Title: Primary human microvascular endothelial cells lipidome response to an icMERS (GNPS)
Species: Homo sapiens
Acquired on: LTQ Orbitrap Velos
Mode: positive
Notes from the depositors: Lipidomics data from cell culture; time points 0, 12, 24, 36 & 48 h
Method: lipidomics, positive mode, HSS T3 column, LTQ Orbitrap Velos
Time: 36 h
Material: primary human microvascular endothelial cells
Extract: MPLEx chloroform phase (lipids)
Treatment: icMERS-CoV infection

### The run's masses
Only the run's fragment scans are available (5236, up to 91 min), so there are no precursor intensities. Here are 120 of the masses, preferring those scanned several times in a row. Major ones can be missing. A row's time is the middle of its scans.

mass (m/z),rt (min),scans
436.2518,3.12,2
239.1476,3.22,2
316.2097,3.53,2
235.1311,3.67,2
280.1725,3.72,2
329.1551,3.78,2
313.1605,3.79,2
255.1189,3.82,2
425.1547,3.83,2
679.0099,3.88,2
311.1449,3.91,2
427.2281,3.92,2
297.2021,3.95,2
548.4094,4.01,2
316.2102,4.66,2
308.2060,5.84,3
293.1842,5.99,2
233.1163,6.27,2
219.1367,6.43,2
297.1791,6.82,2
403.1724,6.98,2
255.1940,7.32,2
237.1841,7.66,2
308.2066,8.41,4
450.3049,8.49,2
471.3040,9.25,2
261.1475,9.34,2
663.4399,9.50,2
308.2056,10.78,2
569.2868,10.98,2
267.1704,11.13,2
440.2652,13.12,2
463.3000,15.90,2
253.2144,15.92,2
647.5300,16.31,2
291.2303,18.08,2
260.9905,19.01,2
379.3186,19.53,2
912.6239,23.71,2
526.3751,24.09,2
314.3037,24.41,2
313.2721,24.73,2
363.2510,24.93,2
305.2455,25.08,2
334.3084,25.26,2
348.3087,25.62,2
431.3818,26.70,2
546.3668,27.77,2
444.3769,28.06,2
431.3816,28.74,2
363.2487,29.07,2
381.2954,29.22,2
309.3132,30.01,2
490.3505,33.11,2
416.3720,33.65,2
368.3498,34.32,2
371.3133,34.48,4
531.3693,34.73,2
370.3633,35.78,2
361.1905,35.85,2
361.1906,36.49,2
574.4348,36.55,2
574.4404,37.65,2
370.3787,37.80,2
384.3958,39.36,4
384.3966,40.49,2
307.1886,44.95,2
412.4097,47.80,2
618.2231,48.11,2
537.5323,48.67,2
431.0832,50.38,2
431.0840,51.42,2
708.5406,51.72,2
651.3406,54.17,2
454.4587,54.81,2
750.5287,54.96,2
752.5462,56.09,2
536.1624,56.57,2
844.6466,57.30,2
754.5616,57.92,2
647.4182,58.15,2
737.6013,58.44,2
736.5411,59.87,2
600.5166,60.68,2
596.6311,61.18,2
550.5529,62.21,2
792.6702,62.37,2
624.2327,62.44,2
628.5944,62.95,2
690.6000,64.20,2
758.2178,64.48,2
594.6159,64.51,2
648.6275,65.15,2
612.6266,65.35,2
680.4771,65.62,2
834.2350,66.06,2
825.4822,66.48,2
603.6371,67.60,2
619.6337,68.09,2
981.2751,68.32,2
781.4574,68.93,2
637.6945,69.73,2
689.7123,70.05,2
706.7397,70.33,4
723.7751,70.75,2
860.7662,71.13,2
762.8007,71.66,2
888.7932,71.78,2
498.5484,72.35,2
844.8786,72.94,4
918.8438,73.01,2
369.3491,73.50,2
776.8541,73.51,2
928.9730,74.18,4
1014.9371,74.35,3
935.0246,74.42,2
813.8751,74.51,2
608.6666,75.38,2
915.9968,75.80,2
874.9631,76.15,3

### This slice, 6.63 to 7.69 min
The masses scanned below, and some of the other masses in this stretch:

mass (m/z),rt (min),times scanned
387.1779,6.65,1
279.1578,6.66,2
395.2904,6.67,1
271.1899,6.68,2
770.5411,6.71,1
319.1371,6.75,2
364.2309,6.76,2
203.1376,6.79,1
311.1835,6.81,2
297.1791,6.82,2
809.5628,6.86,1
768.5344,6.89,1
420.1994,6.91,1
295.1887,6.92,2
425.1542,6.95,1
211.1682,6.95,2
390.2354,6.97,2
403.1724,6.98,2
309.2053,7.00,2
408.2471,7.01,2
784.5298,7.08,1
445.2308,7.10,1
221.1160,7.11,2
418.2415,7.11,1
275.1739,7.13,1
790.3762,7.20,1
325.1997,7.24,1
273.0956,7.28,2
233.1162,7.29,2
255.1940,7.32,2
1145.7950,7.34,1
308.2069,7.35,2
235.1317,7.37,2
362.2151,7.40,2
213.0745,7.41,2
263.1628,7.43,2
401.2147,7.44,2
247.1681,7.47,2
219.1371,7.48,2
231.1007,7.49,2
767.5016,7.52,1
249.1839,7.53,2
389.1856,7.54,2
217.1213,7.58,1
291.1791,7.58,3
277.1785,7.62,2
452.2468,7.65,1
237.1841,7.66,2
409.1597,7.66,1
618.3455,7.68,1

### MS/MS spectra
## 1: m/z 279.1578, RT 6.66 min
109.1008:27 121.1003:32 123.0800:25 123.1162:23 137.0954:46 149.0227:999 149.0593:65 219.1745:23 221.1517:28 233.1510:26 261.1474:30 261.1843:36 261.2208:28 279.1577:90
Likely formula C16H22O4 ([M+H]+, ion C16H23O4+). Confidence 0.96. Likely class: Benzene and substituted derivatives.
Fragment ions:
  279.1577: C16H23O4+ precursor
  149.0593: C9H9O2+
  149.0227: C8H5O3+
  137.0954: C9H13O+

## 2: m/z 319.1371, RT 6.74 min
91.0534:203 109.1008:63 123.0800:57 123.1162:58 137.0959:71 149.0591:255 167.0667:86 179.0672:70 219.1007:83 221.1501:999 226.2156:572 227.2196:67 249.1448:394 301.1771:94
Fragments with one fitting formula: 137.0959 C9H13O+, 123.1162 C9H15+, 123.0800 C8H11O+, 109.1008 C8H13+, 91.0534 C7H7+. Formula: undetermined. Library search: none.

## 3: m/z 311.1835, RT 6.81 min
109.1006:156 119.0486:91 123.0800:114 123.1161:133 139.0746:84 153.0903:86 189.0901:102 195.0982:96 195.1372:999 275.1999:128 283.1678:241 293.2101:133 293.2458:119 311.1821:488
Ion formula probably C17H27O5+. This spectrum alone may not be enough to confirm it. Confidence 0.72.
Fragment ions:
  311.1821: C17H27O5+ precursor
  195.1372: C12H19O2+
  153.0903: C9H13O2+
  139.0746: C8H11O2+
  123.1161: C9H15+
  123.0800: C8H11O+
  119.0486: C8H7O+
  109.1006: C8H13+

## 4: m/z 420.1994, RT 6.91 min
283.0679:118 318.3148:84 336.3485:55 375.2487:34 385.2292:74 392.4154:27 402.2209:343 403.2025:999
Ion formula probably C22H30NO7+. Another ion of the same compound would help confirm this.

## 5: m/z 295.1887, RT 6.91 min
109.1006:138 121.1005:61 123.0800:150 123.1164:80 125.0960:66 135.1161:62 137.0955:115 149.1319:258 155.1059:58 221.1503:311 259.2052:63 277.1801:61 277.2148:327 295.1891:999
Ion formula C17H27O4+; adduct and structure open. Confidence 0.98.
Fragment ions:
  295.1891: C17H27O4+ precursor
  277.1801: C17H25O3+ loss of H2O
  155.1059: C9H15O2+
  149.1319: C11H17+
  137.0955: C9H13O+
  135.1161: C10H15+
  125.0960: C8H13O+
  123.1164: C9H15+
  123.0800: C8H11O+
  121.1005: C9H13+
  109.1006: C8H13+

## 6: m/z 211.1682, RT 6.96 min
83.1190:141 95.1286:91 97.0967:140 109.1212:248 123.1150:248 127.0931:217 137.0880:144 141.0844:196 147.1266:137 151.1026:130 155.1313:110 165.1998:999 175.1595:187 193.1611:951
Ion formula probably C13H23O2+. Some main peaks are unassigned, so the spectrum may be mixed.

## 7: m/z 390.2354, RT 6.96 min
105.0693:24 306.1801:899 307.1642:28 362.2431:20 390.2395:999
Likely formula C21H31N3O4 ([M+H]+, ion C21H32N3O4+). Confidence 0.76.
Fragment ions:
  390.2395: C21H32N3O4+ precursor
  306.1801: C16H24N3O3+ loss of C5H8O

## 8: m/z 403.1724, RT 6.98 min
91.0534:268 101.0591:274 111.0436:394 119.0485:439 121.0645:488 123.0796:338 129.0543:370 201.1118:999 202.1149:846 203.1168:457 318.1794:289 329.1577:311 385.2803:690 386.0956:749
Ion formula probably C22H27O7+. A better scan would help confirm this.

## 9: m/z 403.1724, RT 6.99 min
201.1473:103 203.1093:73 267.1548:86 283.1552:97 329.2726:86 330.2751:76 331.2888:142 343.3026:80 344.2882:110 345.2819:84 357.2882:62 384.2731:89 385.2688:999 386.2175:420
Ion formula probably C22H27O7+. A better scan would help confirm this. Some main peaks are unassigned, so the spectrum may be mixed.

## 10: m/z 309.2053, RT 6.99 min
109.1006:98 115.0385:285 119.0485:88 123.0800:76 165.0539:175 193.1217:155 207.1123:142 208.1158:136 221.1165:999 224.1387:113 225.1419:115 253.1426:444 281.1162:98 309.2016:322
Likely formula C18H28O4 ([M+H]+, ion C18H29O4+). Confidence 0.88.
Fragment ions:
  309.2016: C18H29O4+ precursor
  253.1426: C14H21O4+ loss of C4H8
  224.1387: C13H20O3+•
  221.1165: C13H17O3+ loss of C5H12O
  193.1217: C12H17O2+
  165.0539: C9H9O3+
  123.0800: C8H11O+
  119.0485: C8H7O+
  115.0385: C5H7O3+
  109.1006: C8H13+

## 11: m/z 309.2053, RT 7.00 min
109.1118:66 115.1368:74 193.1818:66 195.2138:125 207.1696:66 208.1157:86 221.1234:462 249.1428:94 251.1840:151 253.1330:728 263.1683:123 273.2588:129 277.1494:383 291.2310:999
Ion formula C18H29O4+; adduct and structure open. A better scan would help confirm this. Some main peaks are unassigned, so the spectrum may be mixed.

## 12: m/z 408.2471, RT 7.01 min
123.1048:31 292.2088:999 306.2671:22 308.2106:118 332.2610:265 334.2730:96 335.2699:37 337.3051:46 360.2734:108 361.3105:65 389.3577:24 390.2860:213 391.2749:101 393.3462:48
Ion formula probably C21H34N3O5+. Another ion of the same compound would help confirm this. Some main peaks are unassigned, so the spectrum may be mixed.

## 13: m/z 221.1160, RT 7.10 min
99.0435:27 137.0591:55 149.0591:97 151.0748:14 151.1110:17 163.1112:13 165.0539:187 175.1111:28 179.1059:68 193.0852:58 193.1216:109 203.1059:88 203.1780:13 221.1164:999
Ion formula C13H17O3+; adduct and structure open. Confidence 1.00.
Fragment ions:
  221.1164: C13H17O3+ precursor
  203.1059: C13H15O2+ loss of H2O
  193.1216: C12H17O2+ loss of CO
  193.0852: C11H13O3+ loss of C2H4
  179.1059: C11H15O2+ loss of C2H2O
  175.1111: C12H15O+ loss of CH2O2
  165.0539: C9H9O3+ loss of C4H8
  163.1112: C11H15O+ loss of C2H2O2
  151.1110: C10H15O+ loss of C3H2O2
  151.0748: C9H11O2+ loss of C4H6O
  149.0591: C9H9O2+ loss of C4H8O
  137.0591: C8H9O2+ loss of C5H8O
  99.0435: C5H7O2+

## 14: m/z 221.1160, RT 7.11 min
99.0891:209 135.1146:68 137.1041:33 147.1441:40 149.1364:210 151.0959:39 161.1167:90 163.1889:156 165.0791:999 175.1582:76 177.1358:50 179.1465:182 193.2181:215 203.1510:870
Ion formula probably C13H17O3+. A better scan would help confirm this. Some main peaks are unassigned, so the spectrum may be mixed.

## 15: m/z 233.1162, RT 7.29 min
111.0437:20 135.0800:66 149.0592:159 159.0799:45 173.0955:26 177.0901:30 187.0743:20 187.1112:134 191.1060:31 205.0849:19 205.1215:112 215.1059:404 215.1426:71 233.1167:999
Ion formula C14H17O3+; adduct and structure open. Confidence 0.99.
Fragment ions:
  233.1167: C14H17O3+ precursor
  215.1059: C14H15O2+ loss of H2O
  205.1215: C13H17O2+ loss of CO
  205.0849: C12H13O3+ loss of C2H4
  191.1060: C12H15O2+ loss of C2H2O
  187.1112: C13H15O+ loss of CH2O2
  187.0743: C12H11O2+ loss of C2H6O
  177.0901: C11H13O2+ loss of C3H4O
  173.0955: C12H13O+ loss of C2H4O2
  159.0799: C11H11O+ loss of C3H6O2
  149.0592: C9H9O2+ loss of C5H8O
  135.0800: C9H11O+ loss of C5H6O2
  111.0437: C6H7O2+

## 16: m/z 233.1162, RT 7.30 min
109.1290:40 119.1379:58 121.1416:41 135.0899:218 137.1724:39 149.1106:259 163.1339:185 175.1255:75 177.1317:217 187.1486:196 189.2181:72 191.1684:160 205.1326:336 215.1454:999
Ion formula C14H17O3+; adduct and structure open. A better scan would help confirm this. Some main peaks are unassigned, so the spectrum may be mixed.

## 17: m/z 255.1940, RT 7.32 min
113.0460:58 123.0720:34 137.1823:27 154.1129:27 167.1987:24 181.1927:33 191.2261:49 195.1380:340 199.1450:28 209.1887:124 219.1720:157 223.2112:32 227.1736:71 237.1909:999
Ion formula probably C15H27O3+. Some main peaks are unassigned, so the spectrum may be mixed.

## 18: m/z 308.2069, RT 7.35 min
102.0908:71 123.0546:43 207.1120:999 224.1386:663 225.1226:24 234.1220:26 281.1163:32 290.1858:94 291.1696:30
Formula: undetermined. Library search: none.

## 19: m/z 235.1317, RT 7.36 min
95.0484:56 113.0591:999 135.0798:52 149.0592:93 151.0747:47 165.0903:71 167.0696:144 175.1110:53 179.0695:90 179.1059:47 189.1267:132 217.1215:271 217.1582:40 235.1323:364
Ion formula C14H19O3+; adduct and structure open. Confidence 1.00.
Fragment ions:
  235.1323: C14H19O3+ precursor
  217.1215: C14H17O2+ loss of H2O
  189.1267: C13H17O+ loss of CH2O2
  179.1059: C11H15O2+ loss of C3H4O
  179.0695: C10H11O3+ loss of C4H8
  175.1110: C12H15O+ loss of C2H4O2
  167.0696: C9H11O3+ loss of C5H8
  165.0903: C10H13O2+ loss of C4H6O
  151.0747: C9H11O2+ loss of C5H8O
  149.0592: C9H9O2+ loss of C5H10O
  135.0798: C9H11O+
  113.0591: C6H9O2+
  95.0484: C6H7O+

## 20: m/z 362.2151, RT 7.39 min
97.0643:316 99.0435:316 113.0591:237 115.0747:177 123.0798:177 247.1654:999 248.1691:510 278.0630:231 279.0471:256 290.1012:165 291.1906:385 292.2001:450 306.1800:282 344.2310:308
Ion formula probably C17H32NO7+. This spectrum alone may not be enough to confirm it.

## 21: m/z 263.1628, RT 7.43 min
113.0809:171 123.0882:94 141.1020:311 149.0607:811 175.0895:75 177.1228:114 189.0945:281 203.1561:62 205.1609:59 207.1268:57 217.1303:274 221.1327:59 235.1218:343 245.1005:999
Ion formula C16H23O3+; adduct and structure open. A better scan would help confirm this. Some main peaks are unassigned, so the spectrum may be mixed.

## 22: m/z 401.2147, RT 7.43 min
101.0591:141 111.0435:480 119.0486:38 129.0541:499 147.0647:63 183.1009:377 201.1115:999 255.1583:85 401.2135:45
Ion formula C20H33O8+; adduct and structure open. Confidence 1.00.
Fragment ions:
  401.2135: C20H33O8+ precursor
  255.1583: C14H23O4+
  201.1115: C10H17O4+
  183.1009: C10H15O3+
  147.0647: C6H11O4+
  129.0541: C6H9O3+
  111.0435: C6H7O2+
  101.0591: C5H9O2+

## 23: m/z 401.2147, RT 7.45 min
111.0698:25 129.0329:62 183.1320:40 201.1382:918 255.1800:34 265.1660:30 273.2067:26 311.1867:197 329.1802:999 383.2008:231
Ion formula C20H33O8+; adduct and structure open. A better scan would help confirm this. Some main peaks are unassigned, so the spectrum may be mixed.

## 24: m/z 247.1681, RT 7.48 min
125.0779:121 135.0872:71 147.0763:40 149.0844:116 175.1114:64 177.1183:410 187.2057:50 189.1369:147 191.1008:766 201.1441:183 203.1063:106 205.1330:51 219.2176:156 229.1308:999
Ion formula C16H23O2+; adduct and structure open. A better scan would help confirm this. Some main peaks are unassigned, so the spectrum may be mixed.

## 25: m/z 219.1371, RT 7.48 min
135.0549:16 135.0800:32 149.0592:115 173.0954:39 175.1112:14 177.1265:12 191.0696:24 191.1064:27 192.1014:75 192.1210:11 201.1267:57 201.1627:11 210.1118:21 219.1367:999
Likely formula C14H18O2 ([M+H]+, ion C14H19O2+). Confidence 0.88.
Fragment ions:
  219.1367: C14H19O2+ precursor
  201.1267: C14H17O+ loss of H2O
  191.1064: C12H15O2+ loss of C2H4
  177.1265: C12H17O+ loss of C2H2O
  175.1112: C12H15O+ loss of C2H4O
  173.0954: C12H13O+ loss of C2H6O
  149.0592: C9H9O2+ loss of C5H10
  135.0800: C9H11O+ loss of C5H8O

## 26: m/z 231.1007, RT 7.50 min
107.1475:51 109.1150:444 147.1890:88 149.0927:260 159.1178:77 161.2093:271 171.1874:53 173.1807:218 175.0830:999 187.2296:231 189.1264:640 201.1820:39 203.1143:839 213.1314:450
Ion formula C14H15O3+; adduct and structure open. A better scan would help confirm this. Some main peaks are unassigned, so the spectrum may be mixed.

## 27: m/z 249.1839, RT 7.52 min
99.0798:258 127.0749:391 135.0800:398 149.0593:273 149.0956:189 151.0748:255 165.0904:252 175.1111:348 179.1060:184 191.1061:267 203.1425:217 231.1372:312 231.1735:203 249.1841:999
Ion formula C16H25O2+; adduct and structure open. Confidence 1.00.
Fragment ions:
  249.1841: C16H25O2+ precursor
  231.1735: C16H23O+ loss of H2O
  203.1425: C14H19O+ loss of C2H6O
  191.1061: C12H15O2+ loss of C4H10
  179.1060: C11H15O2+ loss of C5H10
  175.1111: C12H15O+ loss of C4H10O
  165.0904: C10H13O2+ loss of C6H12
  151.0748: C9H11O2+ loss of C7H14
  149.0956: C10H13O+
  149.0593: C9H9O2+
  135.0800: C9H11O+
  127.0749: C7H11O2+
  99.0798: C6H11O+

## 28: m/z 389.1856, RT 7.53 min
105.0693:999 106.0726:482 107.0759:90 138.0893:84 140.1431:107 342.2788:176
Fragments with one fitting formula: 140.1431 C9H18N+, 105.0693 C8H9+. Formula: undetermined. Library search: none.

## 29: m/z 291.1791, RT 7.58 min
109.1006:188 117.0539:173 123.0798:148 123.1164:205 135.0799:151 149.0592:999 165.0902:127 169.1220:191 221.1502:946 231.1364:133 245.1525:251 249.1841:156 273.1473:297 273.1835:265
Fragments with one fitting formula: 169.1220 C10H17O2+, 135.0799 C9H11O+, 123.1164 C9H15+, 117.0539 C5H9O3+, 109.1006 C8H13+. Candidate ion formulas, none certain: C15H23N4O2+, score 0.12. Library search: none.

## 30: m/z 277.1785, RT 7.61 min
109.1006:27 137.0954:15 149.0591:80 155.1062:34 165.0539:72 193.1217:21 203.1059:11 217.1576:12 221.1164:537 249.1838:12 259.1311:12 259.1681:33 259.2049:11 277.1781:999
Ion formula C17H25O3+; adduct and structure open. Confidence 1.00.
Fragment ions:
  277.1781: C17H25O3+ precursor
  259.1681: C17H23O2+ loss of H2O
  221.1164: C13H17O3+ loss of C4H8
  165.0539: C9H9O3+
  155.1062: C9H15O2+
  149.0591: C9H9O2+
  109.1006: C8H13+

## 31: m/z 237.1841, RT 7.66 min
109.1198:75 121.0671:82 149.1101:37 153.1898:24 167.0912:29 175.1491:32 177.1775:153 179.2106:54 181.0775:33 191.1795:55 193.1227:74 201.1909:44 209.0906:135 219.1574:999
Ion formula C15H25O2+; adduct and structure open. A better scan would help confirm this. Some main peaks are unassigned, so the spectrum may be mixed.

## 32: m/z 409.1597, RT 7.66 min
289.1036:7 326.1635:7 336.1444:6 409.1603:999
Ion formula probably C22H26NaO6+. Another ion of the same compound would help confirm this.

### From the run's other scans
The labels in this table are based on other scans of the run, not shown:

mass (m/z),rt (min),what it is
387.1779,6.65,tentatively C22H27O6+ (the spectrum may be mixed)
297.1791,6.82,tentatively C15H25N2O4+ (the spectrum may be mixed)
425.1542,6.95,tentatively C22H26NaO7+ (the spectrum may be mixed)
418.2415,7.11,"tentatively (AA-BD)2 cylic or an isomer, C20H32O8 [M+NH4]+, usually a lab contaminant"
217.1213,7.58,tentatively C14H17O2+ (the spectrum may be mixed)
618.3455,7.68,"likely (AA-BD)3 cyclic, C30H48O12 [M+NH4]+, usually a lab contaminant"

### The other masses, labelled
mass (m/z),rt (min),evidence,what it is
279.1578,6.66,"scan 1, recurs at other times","probably C16H22O4 [M+H]+ (perhaps background, or a peak's tail)"
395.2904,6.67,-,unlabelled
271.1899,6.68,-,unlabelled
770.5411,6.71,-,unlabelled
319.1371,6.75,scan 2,unlabelled
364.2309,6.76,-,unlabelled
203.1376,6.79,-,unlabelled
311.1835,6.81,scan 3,tentatively C17H27O5+
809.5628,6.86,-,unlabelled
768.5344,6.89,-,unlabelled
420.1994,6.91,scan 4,tentatively C22H30NO7+
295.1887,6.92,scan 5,C17H27O4+
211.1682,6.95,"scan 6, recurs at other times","tentatively C13H23O2+ (the spectrum may be mixed) (perhaps background, or a peak's tail)"
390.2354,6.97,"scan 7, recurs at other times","probably C21H31N3O4 [M+H]+ (perhaps background, or a peak's tail)"
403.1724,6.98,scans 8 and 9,tentatively C22H27O7+
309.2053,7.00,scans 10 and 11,probably C18H28O4 [M+H]+
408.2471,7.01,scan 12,tentatively C21H34N3O5+ (the spectrum may be mixed)
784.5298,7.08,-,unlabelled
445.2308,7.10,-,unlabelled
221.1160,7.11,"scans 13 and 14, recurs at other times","C13H17O3+ (perhaps background, or a peak's tail)"
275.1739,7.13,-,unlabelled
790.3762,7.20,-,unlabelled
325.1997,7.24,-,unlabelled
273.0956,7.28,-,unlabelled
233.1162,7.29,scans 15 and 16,C14H17O3+
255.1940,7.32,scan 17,tentatively C15H27O3+ (the spectrum may be mixed)
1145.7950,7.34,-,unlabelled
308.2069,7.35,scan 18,unlabelled
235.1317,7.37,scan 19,C14H19O3+
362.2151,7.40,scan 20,tentatively C17H32NO7+
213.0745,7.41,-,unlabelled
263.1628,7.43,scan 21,probably C16H23O3+ (the spectrum may be mixed)
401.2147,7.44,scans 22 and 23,C20H33O8+
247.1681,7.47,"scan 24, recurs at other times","probably C16H23O2+ (the spectrum may be mixed) (perhaps background, or a peak's tail)"
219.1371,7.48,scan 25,probably C14H18O2 [M+H]+
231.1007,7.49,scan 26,probably C14H15O3+ (the spectrum may be mixed)
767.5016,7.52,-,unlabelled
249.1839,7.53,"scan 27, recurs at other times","C16H25O2+ (perhaps background, or a peak's tail)"
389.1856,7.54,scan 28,unlabelled
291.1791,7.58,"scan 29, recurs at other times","unlabelled (perhaps background, or a peak's tail)"
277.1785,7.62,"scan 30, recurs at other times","C17H25O3+ (perhaps background, or a peak's tail)"
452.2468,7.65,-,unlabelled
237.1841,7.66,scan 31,probably C15H25O2+ (the spectrum may be mixed)
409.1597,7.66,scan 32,tentatively C22H26NaO6+